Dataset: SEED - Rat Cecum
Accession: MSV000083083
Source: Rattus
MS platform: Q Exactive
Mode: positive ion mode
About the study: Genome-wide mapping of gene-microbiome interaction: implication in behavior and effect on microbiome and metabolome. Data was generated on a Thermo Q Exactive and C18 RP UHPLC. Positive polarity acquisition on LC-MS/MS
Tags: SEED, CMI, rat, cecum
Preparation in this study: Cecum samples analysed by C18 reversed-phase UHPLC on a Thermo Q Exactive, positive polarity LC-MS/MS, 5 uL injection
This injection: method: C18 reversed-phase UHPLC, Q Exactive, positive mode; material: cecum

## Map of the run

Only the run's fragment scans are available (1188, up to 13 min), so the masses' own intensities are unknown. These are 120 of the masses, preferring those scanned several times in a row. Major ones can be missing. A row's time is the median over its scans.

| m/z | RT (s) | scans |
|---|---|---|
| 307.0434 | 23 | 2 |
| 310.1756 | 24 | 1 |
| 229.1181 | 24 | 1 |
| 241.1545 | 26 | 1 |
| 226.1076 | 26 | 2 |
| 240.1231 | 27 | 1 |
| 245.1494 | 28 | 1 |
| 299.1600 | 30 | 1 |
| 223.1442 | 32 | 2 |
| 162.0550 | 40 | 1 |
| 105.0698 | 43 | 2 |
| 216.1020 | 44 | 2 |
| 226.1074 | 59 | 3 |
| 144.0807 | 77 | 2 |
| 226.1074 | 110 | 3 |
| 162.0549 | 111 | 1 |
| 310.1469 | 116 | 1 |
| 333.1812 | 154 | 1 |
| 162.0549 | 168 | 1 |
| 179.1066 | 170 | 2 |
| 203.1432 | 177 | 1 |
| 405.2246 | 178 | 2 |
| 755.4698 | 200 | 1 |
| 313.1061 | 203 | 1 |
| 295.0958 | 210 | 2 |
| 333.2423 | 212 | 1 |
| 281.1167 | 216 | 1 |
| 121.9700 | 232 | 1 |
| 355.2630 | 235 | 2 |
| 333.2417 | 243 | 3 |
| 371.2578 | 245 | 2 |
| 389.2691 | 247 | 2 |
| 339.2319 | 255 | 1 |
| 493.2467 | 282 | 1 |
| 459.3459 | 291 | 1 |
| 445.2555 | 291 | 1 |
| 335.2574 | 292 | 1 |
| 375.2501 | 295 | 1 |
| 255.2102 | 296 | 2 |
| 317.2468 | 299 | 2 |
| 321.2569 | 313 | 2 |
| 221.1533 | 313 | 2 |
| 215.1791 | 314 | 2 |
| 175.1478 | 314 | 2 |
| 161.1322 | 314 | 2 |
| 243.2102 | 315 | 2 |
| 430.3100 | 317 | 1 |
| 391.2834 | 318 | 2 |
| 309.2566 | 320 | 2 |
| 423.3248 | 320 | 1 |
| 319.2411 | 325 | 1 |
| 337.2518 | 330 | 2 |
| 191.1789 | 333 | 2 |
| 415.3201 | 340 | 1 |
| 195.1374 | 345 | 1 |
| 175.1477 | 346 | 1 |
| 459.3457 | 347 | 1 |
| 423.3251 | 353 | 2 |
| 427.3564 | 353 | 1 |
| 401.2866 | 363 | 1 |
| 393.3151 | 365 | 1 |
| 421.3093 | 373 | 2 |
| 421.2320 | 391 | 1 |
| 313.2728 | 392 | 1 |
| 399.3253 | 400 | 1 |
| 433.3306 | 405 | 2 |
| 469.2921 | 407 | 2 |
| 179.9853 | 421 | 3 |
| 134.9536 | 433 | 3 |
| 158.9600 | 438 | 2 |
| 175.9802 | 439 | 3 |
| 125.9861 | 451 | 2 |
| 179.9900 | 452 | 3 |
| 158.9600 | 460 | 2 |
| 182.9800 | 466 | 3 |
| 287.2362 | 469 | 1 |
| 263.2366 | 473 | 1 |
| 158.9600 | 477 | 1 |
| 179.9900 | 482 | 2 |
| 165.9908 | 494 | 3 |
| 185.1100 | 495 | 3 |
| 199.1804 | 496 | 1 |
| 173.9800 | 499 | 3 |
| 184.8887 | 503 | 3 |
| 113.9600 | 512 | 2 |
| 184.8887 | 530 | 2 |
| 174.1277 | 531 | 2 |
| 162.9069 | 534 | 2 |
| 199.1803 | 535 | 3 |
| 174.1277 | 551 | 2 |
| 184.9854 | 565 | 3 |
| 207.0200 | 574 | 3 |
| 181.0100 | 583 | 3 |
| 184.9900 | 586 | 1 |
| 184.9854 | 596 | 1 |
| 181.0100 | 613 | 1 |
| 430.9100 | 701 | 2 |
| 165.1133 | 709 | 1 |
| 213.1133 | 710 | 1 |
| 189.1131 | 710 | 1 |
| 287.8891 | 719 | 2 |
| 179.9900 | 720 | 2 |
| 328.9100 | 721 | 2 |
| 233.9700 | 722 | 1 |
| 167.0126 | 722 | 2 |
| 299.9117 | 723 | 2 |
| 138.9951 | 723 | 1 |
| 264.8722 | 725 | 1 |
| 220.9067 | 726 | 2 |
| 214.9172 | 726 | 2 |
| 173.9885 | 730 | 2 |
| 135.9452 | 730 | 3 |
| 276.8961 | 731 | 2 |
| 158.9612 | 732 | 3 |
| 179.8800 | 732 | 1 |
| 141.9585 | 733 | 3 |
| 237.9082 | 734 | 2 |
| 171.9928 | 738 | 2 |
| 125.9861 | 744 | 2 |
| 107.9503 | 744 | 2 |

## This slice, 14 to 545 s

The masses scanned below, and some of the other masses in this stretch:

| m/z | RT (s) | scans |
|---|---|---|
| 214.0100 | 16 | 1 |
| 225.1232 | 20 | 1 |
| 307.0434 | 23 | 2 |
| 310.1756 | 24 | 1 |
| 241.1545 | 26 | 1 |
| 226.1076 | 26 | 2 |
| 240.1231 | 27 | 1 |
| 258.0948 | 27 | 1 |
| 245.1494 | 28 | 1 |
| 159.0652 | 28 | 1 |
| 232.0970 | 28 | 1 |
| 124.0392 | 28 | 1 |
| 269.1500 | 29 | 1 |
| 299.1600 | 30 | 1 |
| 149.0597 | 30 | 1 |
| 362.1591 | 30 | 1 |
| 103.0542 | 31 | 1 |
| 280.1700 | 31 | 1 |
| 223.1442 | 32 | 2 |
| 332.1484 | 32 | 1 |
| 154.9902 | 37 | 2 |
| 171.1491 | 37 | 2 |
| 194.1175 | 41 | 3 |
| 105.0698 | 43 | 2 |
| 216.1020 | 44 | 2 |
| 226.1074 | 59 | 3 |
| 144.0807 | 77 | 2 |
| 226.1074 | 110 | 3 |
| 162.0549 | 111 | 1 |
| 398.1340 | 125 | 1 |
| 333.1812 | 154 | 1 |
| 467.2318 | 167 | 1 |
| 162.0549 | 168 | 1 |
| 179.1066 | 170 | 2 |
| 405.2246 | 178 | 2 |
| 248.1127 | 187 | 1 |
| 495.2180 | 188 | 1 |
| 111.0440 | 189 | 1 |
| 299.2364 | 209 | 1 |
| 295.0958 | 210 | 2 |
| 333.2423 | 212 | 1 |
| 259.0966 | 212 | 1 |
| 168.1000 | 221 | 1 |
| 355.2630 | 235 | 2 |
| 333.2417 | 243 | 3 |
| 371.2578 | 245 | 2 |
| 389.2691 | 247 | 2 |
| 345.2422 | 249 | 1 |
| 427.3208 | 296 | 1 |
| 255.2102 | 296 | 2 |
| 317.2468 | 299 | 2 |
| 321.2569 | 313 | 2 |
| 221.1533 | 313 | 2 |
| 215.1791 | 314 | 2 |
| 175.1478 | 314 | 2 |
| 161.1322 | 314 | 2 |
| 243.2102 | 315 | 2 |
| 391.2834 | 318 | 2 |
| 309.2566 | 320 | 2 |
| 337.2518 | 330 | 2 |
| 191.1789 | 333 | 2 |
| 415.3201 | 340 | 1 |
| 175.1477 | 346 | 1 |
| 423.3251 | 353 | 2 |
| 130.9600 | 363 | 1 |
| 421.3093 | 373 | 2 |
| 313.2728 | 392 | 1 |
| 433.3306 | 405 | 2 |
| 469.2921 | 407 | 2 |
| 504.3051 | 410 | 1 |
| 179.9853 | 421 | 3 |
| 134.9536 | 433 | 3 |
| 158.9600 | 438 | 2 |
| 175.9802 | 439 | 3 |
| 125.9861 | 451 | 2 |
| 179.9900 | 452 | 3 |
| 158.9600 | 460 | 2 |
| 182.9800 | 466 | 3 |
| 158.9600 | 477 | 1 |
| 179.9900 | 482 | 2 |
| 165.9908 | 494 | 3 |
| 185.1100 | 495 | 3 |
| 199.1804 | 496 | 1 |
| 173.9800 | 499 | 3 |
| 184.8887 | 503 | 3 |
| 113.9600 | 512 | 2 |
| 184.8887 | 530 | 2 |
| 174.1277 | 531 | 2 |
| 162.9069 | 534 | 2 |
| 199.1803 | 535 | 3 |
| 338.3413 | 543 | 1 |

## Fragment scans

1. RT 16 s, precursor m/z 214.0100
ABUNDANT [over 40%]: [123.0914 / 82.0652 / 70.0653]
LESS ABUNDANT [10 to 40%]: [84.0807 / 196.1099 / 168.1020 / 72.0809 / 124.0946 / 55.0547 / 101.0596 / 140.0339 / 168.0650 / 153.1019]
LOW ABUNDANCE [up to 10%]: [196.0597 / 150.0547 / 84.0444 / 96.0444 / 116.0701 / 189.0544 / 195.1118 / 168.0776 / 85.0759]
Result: No annotation.

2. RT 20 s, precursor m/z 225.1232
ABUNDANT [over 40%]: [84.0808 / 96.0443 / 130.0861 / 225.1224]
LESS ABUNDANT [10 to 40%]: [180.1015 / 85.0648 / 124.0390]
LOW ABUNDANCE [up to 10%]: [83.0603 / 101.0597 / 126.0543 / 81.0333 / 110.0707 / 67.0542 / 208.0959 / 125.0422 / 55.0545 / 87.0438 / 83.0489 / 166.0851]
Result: C11H17N2O3+; most likely C11H16N2O3 as [M+H]+. No structure assigned. Estimated probability 0.79.
Peaks: 225.1224 precursor; 208.0959 C11H14NO3+ loss of NH3; 180.1015 C10H14NO2+ loss of CH3NO; 130.0861 C6H12NO2+ loss of C5H5NO; 126.0543 C6H8NO2+ loss of C5H9NO; 124.0390 C6H6NO2+; 101.0597 C5H9O2+; 96.0443 C5H6NO+; 87.0438 C4H7O2+; 85.0648 C5H9O+; 84.0808 C5H10N+; 83.0603 C4H7N2+; 83.0489 C5H7O+; 81.0333 C5H5O+; 67.0542 C5H7+; 55.0545 C4H7+
Possible structures for C11H16N2O3 [M+H]+ (probability): NC(CCCCN=Cc1ccco1)C(=O)O (in silico) 0.17; 6-amino-2-(2-methylidene-5-oxopyrrol-1-yl)hexanoic acid, C=C1C=CC(=O)N1C(CCCCN)C(=O)O 0.04; none of these 0.79

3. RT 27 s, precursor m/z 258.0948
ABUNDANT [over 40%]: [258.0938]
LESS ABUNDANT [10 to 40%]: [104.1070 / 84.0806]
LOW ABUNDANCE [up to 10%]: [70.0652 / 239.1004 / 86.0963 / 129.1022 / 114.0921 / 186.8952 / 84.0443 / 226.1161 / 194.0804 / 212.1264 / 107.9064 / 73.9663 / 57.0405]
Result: Ion formula probably C9H17NNaO6+. This ion alone may not settle the call. Estimated probability 0.51.
Peaks: 258.0938 precursor; 114.0921 C6H12NO+; 104.1070 C5H14NO+; 86.0963 C5H12N+; 84.0806 C5H10N+; 84.0443 C4H6NO+; 70.0652 C4H8N+

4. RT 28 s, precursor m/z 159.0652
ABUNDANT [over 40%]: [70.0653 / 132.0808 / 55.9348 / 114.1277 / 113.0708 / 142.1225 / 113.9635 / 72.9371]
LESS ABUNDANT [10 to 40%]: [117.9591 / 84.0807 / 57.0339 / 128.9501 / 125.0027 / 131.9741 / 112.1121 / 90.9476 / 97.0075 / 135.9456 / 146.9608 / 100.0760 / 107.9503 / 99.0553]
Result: Reads as inorganic or metal-containing ion. This scan alone may not settle the call. Estimated probability 0.78.

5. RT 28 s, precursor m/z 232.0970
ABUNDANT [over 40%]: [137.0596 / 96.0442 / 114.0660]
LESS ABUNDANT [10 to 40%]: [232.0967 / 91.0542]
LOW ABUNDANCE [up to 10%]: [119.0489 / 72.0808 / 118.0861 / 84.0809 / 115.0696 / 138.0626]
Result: Ion formula probably C13H14NO3+. Estimated probability 0.58.
Peaks: 232.0967 precursor; 137.0596 C8H9O2+ loss of C5H5NO; 119.0489 C8H7O+; 96.0442 C5H6NO+; 91.0542 C7H7+
Possible structures for C13H14NO3 [M]+ (probability): Oc1ccc[n+](CCc2ccc(O)c(O)c2)c1 (in silico) 0.18; none of these 0.82

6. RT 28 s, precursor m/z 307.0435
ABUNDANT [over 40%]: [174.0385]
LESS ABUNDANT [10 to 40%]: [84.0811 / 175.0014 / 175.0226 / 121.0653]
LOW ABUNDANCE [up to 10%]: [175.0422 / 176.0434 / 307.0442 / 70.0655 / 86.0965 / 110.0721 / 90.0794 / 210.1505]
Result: [M+K]+ of C10H12N4O5; best candidate, uncertain: Inosine, O=c1nc[nH]c2c1ncn2C1OC(CO)C(O)C1O. Estimated probability 0.64.
Peaks: 307.0442 precursor; 175.0014 C5H4KN4O+; 121.0653 C8H9O+; 84.0811 C5H10N+; 70.0655 C4H8N+

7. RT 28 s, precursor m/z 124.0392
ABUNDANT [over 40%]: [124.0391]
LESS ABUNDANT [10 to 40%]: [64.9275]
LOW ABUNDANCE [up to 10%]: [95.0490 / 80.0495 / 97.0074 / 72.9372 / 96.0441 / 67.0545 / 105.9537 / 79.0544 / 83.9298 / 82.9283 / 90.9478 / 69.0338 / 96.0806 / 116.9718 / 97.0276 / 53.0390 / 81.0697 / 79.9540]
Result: Ion formula C6H6NO2+; adduct and structure open.

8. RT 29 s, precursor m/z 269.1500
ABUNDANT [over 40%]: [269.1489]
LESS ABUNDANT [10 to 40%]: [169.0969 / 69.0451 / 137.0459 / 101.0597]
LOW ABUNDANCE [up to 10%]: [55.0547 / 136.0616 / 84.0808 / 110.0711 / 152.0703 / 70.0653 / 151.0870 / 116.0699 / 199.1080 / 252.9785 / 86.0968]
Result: Ion formula probably C13H21N2O4+. This ion alone may not settle the call. Estimated probability 0.56.
Peaks: 269.1489 precursor; 199.1080 C9H15N2O3+ loss of C4H6O; 169.0969 C8H13N2O2+; 152.0703 C8H10NO2+; 151.0870 C8H11N2O+; 116.0699 C5H10NO2+; 101.0597 C5H9O2+; 86.0968 C5H12N+; 84.0808 C5H10N+; 70.0653 C4H8N+; 69.0451 C3H5N2+; 55.0547 C4H7+

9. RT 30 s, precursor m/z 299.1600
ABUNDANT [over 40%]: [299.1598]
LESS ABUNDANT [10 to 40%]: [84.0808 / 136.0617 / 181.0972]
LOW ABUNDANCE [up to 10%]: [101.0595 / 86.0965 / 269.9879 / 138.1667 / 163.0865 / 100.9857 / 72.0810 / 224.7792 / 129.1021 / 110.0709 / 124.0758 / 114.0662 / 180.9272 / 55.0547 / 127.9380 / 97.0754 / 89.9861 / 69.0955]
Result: Ion formula C14H23N2O5+; adduct and structure open. This scan alone may not settle the call. Estimated probability 0.95.
Peaks: 299.1598 precursor; 181.0972 C9H13N2O2+; 163.0865 C9H11N2O+; 129.1021 C6H13N2O+; 124.0758 C7H10NO+; 101.0595 C5H9O2+; 97.0754 C5H9N2+; 86.0965 C5H12N+; 84.0808 C5H10N+; 72.0810 C4H10N+; 55.0547 C4H7+

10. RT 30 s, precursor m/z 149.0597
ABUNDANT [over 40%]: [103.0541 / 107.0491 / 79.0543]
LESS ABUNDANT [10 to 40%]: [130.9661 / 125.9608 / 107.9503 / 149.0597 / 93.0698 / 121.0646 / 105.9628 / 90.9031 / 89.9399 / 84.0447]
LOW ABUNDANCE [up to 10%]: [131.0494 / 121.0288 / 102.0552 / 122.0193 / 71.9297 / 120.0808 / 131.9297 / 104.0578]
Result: C9H9O2+; most likely C9H8O2 as [M+H]+. No structure assigned. Estimated probability 0.86.
Peaks: 149.0597 precursor; 131.0494 C9H7O+ loss of H2O; 121.0646 C8H9O+ loss of CO; 121.0288 C7H5O2+ loss of C2H4; 107.0491 C7H7O+ loss of C2H2O; 103.0541 C8H7+ loss of CH2O2; 93.0698 C7H9+ loss of C2O2; 79.0543 C6H7+ loss of C3H2O2

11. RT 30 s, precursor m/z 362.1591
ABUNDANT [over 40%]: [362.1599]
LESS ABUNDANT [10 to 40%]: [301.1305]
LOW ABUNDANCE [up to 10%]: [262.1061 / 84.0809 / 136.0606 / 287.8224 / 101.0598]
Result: Tentative formulas, best first: C19H24NO6+ 0.87. Assuming C19H24NO6+: assigned product ions: 262.1061 C14H16NO4+, 136.0606 C4H10NO4+, 101.0598 C5H9O2+, 84.0809 C5H10N+.

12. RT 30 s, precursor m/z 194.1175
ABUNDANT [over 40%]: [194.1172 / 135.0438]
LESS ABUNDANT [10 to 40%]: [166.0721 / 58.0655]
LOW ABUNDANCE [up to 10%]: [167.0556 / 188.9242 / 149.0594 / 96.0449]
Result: [M]+ of C11H16NO2; best candidate, uncertain: (4-carboxyphenyl)methyl-trimethylazanium, C[N+](C)(C)Cc1ccc(C(=O)O)cc1. Estimated probability 0.54.
Peaks: 194.1172 precursor; 149.0594 C9H9O2+ loss of C2H7N; 135.0438 C8H7O2+ loss of C3H9N; 58.0655 C3H8N+
Possible structures for C11H16NO2 [M]+ (probability): (4-carboxyphenyl)methyl-trimethylazanium, C[N+](C)(C)Cc1ccc(C(=O)O)cc1 0.54; (3-carboxyphenyl)methyl-trimethylazanium, C[N+](C)(C)Cc1cccc(C(=O)O)c1 0.06; none of these 0.40

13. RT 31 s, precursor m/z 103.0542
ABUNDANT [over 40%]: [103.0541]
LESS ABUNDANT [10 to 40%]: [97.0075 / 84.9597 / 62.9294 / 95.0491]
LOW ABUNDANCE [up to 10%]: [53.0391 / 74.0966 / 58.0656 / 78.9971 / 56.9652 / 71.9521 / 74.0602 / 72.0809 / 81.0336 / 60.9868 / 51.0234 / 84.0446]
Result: Ion formula C8H7+; adduct and structure open. This scan alone may not settle the call.

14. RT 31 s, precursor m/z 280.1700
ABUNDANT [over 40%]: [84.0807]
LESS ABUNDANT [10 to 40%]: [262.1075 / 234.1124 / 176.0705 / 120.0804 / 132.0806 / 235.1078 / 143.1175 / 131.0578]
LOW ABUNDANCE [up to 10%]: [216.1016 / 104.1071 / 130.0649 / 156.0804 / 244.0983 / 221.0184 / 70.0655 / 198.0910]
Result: Small ions: 143.1175 C7H15N2O+, 132.0806 C9H10N+, 120.0804 C8H10N+, 84.0807 C5H10N+. Often a marker: 120.0804 (phenylalanine immonium), 84.0807 (lysine or pipecolate immonium); isomers are possible.

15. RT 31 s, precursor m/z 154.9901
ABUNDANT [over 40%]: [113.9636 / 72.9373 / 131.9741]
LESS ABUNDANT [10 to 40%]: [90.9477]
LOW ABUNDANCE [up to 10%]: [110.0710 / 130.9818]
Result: Reads as inorganic or metal-containing ion. Estimated probability 0.80.

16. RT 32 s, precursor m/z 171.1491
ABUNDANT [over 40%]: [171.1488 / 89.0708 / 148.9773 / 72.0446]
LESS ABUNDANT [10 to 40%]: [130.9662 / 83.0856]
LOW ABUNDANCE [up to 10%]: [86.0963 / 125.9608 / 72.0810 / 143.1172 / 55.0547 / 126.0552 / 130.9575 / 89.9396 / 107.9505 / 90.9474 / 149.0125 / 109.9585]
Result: [M+H]+ of C9H18N2O; best candidate, uncertain: 3-Cyclohexyl-1,1-dimethylurea, CN(C)C(=O)NC1CCCCC1. Estimated probability 0.58.
Peaks: 171.1488 precursor; 143.1172 C7H15N2O+ loss of C2H4; 89.0708 C3H9N2O+ loss of C6H10; 86.0963 C5H12N+ loss of C4H7NO; 83.0856 C6H11+ loss of C3H8N2O; 72.0810 C4H10N+ loss of C5H9NO; 72.0446 C3H6NO+ loss of C6H13N; 55.0547 C4H7+
Possible structures for C9H18N2O [M+H]+ (probability): 3-Cyclohexyl-1,1-dimethylurea, CN(C)C(=O)NC1CCCCC1 0.58; none of these 0.42

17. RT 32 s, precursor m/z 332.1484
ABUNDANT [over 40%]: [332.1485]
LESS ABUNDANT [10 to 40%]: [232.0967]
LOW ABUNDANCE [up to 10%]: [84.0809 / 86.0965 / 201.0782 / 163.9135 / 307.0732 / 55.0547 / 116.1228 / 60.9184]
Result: Ion formula probably C18H22NO5+. Estimated probability 0.81.
Peaks: 332.1485 precursor; 232.0967 C13H14NO3+; 201.0782 C12H11NO2+•; 86.0965 C5H12N+; 84.0809 C5H10N+; 55.0547 C4H7+

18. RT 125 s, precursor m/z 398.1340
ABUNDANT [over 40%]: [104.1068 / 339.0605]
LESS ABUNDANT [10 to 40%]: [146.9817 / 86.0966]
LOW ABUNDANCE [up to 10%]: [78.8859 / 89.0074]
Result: Precursor loses C3H9N to 339.0605. Small ions: 104.1068 C5H14NO+, 86.0966 C5H12N+. Often a marker: 104.1068 (choline); isomers are possible.

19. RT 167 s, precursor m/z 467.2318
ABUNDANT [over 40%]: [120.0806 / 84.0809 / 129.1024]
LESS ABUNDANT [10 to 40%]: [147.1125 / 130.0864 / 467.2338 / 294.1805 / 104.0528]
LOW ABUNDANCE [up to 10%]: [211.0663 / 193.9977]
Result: C22H35N4O5S+; most likely C22H34N4O5S as [M+H]+. No structure assigned. Estimated probability 0.99. Likely class: Polypeptides.
Peaks: 467.2338 precursor; 294.1805 C15H24N3O3+; 147.1125 C6H15N2O2+; 130.0864 C6H12NO2+; 129.1024 C6H13N2O+; 120.0806 C8H10N+; 104.0528 C4H10NS+; 84.0809 C5H10N+
Possible structures for C22H34N4O5S [M+H]+ (probability): CSCCC(NC(C)=O)C(=O)NC(Cc1ccccc1)C(=O)NC(CCCCN)C(=O)O (in silico) 0.21; none of these 0.79

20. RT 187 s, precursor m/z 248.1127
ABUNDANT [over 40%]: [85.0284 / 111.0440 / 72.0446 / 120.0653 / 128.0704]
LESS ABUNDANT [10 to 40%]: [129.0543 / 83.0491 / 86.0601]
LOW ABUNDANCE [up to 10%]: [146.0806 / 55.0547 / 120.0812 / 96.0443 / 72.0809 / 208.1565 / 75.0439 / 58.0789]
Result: Ion formula C10H18NO6+; adduct and structure open. Estimated probability 0.93.
Peaks: 146.0806 C6H12NO3+; 129.0543 C6H9O3+; 128.0704 C6H10NO2+; 120.0812 C8H10N+; 120.0653 C4H10NO3+; 111.0440 C6H7O2+; 96.0443 C5H6NO+; 86.0601 C4H8NO+; 85.0284 C4H5O2+; 83.0491 C5H7O+; 75.0439 C3H7O2+; 72.0809 C4H10N+; 72.0446 C3H6NO+; 55.0547 C4H7+

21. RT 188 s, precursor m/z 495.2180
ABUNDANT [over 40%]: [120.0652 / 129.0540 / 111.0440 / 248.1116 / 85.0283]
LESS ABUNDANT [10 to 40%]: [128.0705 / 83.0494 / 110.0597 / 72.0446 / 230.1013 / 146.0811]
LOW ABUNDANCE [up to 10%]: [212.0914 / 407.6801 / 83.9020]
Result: Ion formula probably C20H35N2O12+. Estimated probability 0.56.
Peaks: 248.1116 C10H18NO6+; 230.1013 C10H16NO5+; 212.0914 C10H14NO4+; 146.0811 C6H12NO3+; 129.0540 C6H9O3+; 128.0705 C6H10NO2+; 120.0652 C4H10NO3+; 111.0440 C6H7O2+; 110.0597 C6H8NO+; 85.0283 C4H5O2+; 83.0494 C5H7O+; 72.0446 C3H6NO+

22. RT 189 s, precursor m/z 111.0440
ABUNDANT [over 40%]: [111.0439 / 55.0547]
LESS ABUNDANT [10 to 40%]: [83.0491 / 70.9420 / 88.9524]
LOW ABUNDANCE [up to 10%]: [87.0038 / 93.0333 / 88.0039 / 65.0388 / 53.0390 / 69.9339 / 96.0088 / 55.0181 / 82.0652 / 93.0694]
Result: Ion formula C6H7O2+; adduct and structure open. Estimated probability 1.00.
Peaks: 111.0439 precursor; 93.0333 C6H5O+ loss of H2O; 83.0491 C5H7O+ loss of CO; 65.0388 C5H5+ loss of CH2O2; 55.0547 C4H7+ loss of C2O2; 53.0390 C4H5+ loss of C2H2O2

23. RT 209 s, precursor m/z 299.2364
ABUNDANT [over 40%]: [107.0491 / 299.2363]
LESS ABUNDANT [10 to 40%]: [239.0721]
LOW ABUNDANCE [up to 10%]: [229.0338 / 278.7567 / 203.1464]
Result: Ion formula C21H31O+; adduct and structure open. Estimated probability 0.98. Likely class: Steroids and steroid derivatives. This scan alone may not settle the call.
Peaks: 299.2363 precursor; 107.0491 C7H7O+
Possible structures (probability): 5beta-pregnan-3,20-dione, CC(=O)C1CCC2C3CCC4CC(=O)CCC4(C)C3CCC12C as [M+H-H2O]+ 0.41; CC(=O)C1CCC2C3C=CC4=CCCCC4(C)C3CCC12C as [M+H]+ 0.10; none of these 0.49

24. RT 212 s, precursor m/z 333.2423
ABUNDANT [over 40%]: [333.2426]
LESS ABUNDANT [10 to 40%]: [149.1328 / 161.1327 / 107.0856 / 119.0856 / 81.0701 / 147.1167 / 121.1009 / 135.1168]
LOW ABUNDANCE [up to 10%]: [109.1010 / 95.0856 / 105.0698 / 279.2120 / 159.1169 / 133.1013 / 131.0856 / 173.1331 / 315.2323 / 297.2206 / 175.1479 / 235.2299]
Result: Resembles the [M+H-H2O]+ spectrum of ChenoDeoxyCholic acid (CC(CCC(=O)O)C1CCC2C3C(O)CC4CC(O)CCC4(C)C3CCC12C, m/z 375.2894); the precursor differs by -C3H6. That gives C21H33O3+. The link is tentative.
Peaks: 333.2426 precursor; 315.2323 C21H31O2+ loss of H2O; 297.2206 C21H29O+ loss of 2 H2O; 175.1479 C13H19+; 173.1331 C13H17+; 161.1327 C12H17+; 159.1169 C12H15+; 149.1328 C11H17+; 147.1167 C11H15+; 135.1168 C10H15+; 133.1013 C10H13+; 131.0856 C10H11+; 121.1009 C9H13+; 119.0856 C9H11+; 109.1010 C8H13+; 107.0856 C8H11+; 105.0698 C8H9+; 95.0856 C7H11+; 81.0701 C6H9+

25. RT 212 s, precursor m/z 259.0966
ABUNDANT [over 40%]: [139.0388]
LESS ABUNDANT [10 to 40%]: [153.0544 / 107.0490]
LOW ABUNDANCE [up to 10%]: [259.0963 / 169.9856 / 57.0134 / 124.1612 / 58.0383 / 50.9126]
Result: C15H15O4+; most likely C15H14O4 as [M+H]+. No structure assigned. Estimated probability 0.88.
Peaks: 259.0963 precursor; 153.0544 C8H9O3+; 139.0388 C7H7O3+; 107.0490 C7H7O+
Possible structures for C15H14O4 [M+H]+ (probability): Apigeniflavan, Oc1ccc(C2CCc3c(O)cc(O)cc3O2)cc1 0.13; 5'-Hydroxyequol, Oc1ccc(C2COc3cc(O)cc(O)c3C2)cc1 0.11; none of these 0.76

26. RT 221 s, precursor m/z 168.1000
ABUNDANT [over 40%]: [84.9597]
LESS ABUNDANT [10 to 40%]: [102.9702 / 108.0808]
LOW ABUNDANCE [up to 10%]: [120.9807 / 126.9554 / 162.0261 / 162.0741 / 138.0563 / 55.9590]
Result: Ion formula probably C9H14NO2+. Some main peaks are unassigned, so the spectrum may be mixed.

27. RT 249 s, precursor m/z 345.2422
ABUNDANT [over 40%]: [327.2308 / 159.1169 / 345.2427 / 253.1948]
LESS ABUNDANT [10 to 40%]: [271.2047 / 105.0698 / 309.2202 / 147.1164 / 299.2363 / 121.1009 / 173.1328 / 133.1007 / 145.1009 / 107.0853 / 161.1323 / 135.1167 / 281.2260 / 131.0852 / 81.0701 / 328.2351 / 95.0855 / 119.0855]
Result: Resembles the [M+H]+ spectrum of pregnenolone (CC(=O)C1CCC2C3CC=C4CC(O)CCC4(C)C3CCC12C, m/z 317.2475); the precursor differs by +CO. Formula C22H32O3, [M+H]+. The formula is firmer than the structure.
Peaks: 345.2427 precursor; 327.2308 C22H31O2+ loss of H2O; 309.2202 C22H29O+ loss of 2 H2O; 299.2363 C21H31O+ loss of CH2O2; 281.2260 C21H29+ loss of CH2O2 + H2O; 173.1328 C13H17+; 161.1323 C12H17+; 159.1169 C12H15+; 147.1164 C11H15+; 145.1009 C11H13+; 135.1167 C10H15+; 133.1007 C10H13+; 131.0852 C10H11+; 121.1009 C9H13+; 119.0855 C9H11+; 107.0853 C8H11+; 105.0698 C8H9+; 95.0855 C7H11+; 81.0701 C6H9+

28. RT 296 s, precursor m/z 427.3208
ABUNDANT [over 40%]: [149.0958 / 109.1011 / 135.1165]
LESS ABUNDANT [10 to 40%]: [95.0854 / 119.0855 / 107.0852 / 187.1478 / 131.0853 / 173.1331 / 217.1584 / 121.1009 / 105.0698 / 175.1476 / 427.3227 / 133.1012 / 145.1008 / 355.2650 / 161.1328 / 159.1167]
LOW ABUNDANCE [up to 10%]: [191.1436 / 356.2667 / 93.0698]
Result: C28H43O3+; most likely C28H42O3 as [M+H]+. No structure assigned. Estimated probability 0.73.
Peaks: 427.3227 precursor; 217.1584 C15H21O+; 191.1436 C13H19O+; 187.1478 C14H19+; 175.1476 C13H19+; 173.1331 C13H17+; 161.1328 C12H17+; 159.1167 C12H15+; 149.0958 C10H13O+; 145.1008 C11H13+; 135.1165 C10H15+; 133.1012 C10H13+; 131.0853 C10H11+; 121.1009 C9H13+; 119.0855 C9H11+; 109.1011 C8H13+; 107.0852 C8H11+; 105.0698 C8H9+; 95.0854 C7H11+; 93.0698 C7H9+

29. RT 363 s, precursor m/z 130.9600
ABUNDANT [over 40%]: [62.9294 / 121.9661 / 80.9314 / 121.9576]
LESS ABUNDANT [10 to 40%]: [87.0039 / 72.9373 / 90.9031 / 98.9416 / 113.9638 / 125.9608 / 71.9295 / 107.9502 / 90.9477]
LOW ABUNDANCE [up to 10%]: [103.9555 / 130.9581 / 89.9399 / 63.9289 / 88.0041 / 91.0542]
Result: Reads as inorganic or metal-containing ion. Estimated probability 0.80.

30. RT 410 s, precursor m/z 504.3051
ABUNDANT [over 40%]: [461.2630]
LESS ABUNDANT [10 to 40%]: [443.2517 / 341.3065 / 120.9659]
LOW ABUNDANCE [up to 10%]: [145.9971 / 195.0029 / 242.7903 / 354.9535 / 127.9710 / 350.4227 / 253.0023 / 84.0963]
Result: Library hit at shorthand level: LPE 18:0 | C23H48NO7P | [M+Na]+. Branching and the place of the chain on the backbone are not determined. Belongs to lysophosphatidylethanolamine.
Peaks: 461.2630 C21H43NaO7P+ loss of C2H5N; 443.2517 C21H41NaO6P+ loss of C2H7NO; 195.0029 C3H9NaO6P+; 145.9971 C2H6NNaO3P+

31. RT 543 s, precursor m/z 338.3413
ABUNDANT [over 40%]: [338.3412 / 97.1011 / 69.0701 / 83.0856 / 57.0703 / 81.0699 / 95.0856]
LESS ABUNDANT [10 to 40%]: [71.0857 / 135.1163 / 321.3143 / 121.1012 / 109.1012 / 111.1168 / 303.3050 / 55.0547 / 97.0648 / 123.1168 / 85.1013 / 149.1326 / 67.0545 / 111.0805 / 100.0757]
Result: Lipid FA 22:1 amide (C22H43NO, [M+H]+), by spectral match. The chain is known only by its carbons and double bonds. Belongs to fatty acid amide.
Peaks: 338.3412 precursor; 321.3143 C22H41O+ loss of NH3; 303.3050 C22H39+ loss of H2O + NH3; 149.1326 C11H17+; 135.1163 C10H15+; 123.1168 C9H15+; 121.1012 C9H13+; 111.1168 C8H15+; 111.0805 C7H11O+; 109.1012 C8H13+; 100.0757 C5H10NO+; 97.1011 C7H13+; 97.0648 C6H9O+; 95.0856 C7H11+; 85.1013 C6H13+; 83.0856 C6H11+; 81.0699 C6H9+; 71.0857 C5H11+; 69.0701 C5H9+; 67.0545 C5H7+; 57.0703 C4H9+; 55.0547 C4H7+

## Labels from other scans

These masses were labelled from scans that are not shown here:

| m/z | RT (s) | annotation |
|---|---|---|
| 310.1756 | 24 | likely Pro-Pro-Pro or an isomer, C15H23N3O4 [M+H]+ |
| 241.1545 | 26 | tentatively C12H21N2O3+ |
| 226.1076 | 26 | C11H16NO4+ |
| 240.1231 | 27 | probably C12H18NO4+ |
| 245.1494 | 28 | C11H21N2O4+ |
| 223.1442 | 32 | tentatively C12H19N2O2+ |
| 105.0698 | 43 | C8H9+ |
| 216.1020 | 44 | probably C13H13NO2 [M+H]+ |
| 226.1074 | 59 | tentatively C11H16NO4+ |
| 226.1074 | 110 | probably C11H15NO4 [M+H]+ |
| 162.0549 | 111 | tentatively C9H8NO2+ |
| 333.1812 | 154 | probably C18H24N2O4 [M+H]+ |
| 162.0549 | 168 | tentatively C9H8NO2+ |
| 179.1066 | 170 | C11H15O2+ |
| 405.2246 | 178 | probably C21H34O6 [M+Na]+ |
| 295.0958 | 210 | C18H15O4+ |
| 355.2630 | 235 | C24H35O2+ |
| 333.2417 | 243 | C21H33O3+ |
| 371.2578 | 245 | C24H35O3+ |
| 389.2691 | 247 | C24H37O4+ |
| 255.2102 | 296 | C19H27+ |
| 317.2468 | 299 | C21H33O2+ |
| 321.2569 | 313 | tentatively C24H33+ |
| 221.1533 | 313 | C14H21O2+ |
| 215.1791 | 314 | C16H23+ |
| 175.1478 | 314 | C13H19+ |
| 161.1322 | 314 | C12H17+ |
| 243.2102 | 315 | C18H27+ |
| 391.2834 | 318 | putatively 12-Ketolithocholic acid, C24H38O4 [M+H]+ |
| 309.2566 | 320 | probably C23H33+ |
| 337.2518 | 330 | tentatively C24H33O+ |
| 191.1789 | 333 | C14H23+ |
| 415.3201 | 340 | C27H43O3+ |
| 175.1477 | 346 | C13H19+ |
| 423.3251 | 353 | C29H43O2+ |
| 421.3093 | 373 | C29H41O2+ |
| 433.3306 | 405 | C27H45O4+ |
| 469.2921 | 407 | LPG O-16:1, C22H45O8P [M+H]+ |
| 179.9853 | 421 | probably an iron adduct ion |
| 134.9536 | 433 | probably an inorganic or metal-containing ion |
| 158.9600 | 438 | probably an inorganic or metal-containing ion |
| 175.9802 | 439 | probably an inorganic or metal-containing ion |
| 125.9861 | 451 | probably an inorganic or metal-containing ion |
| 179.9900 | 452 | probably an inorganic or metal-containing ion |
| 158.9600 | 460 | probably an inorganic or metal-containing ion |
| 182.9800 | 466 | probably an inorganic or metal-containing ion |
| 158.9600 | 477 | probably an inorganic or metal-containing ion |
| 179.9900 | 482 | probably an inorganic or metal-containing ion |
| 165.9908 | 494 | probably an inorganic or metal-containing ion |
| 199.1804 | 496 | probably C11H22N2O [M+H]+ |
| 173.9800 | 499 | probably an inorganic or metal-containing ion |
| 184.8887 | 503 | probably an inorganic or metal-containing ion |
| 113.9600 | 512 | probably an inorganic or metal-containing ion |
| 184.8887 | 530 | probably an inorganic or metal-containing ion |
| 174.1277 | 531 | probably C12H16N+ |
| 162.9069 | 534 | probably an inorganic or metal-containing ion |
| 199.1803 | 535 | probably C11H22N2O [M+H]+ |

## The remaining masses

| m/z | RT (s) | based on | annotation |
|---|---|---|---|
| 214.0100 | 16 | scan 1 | unassigned |
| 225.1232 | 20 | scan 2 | probably C11H16N2O3 [M+H]+ |
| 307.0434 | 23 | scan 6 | tentatively Inosine, C10H12N4O5 [M+K]+ |
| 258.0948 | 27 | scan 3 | tentatively C9H17NNaO6+ |
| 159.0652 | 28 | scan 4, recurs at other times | probably an inorganic or metal-containing ion (perhaps background, or a peak's tail) |
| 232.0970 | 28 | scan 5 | tentatively C13H14NO3+ |
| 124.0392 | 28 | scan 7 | probably C6H6NO2+ |
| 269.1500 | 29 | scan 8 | tentatively C13H21N2O4+ |
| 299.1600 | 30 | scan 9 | probably C14H23N2O5+ |
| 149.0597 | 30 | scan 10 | probably C9H8O2 [M+H]+ |
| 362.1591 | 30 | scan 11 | unassigned |
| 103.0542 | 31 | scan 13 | probably C8H7+ |
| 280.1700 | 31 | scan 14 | unassigned |
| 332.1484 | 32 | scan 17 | tentatively C18H22NO5+ |
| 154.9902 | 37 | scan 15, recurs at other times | probably an inorganic or metal-containing ion (perhaps background, or a peak's tail) |
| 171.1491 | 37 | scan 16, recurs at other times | tentatively 3-Cyclohexyl-1,1-dimethylurea, C9H18N2O [M+H]+ (perhaps background, or a peak's tail) |
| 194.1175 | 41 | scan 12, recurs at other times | tentatively (4-carboxyphenyl)methyl-trimethylazanium, C11H16NO2 [M]+, usually a lab contaminant (perhaps background, or a peak's tail) |
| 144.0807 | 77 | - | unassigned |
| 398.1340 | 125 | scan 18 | unassigned |
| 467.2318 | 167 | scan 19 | probably C22H34N4O5S [M+H]+ |
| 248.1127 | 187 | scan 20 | C10H18NO6+ |
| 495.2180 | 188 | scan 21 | tentatively C20H35N2O12+ |
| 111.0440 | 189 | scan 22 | C6H7O2+ |
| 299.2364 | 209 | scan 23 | probably C21H31O+ |
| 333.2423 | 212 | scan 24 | C21H33O3+ |
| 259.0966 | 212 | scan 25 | probably C15H14O4 [M+H]+ |
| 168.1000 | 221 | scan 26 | tentatively C9H14NO2+ (the spectrum may be mixed) |
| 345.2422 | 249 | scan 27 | probably C22H32O3 [M+H]+ |
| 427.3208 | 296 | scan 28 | probably C28H42O3 [M+H]+ |
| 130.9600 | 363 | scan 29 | probably an inorganic or metal-containing ion |
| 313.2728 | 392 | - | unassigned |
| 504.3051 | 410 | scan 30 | putatively LPE 18:0, C23H48NO7P [M+Na]+ |
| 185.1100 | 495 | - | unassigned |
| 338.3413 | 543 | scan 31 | putatively FA 22:1 amide, C22H43NO [M+H]+, usually a lab contaminant |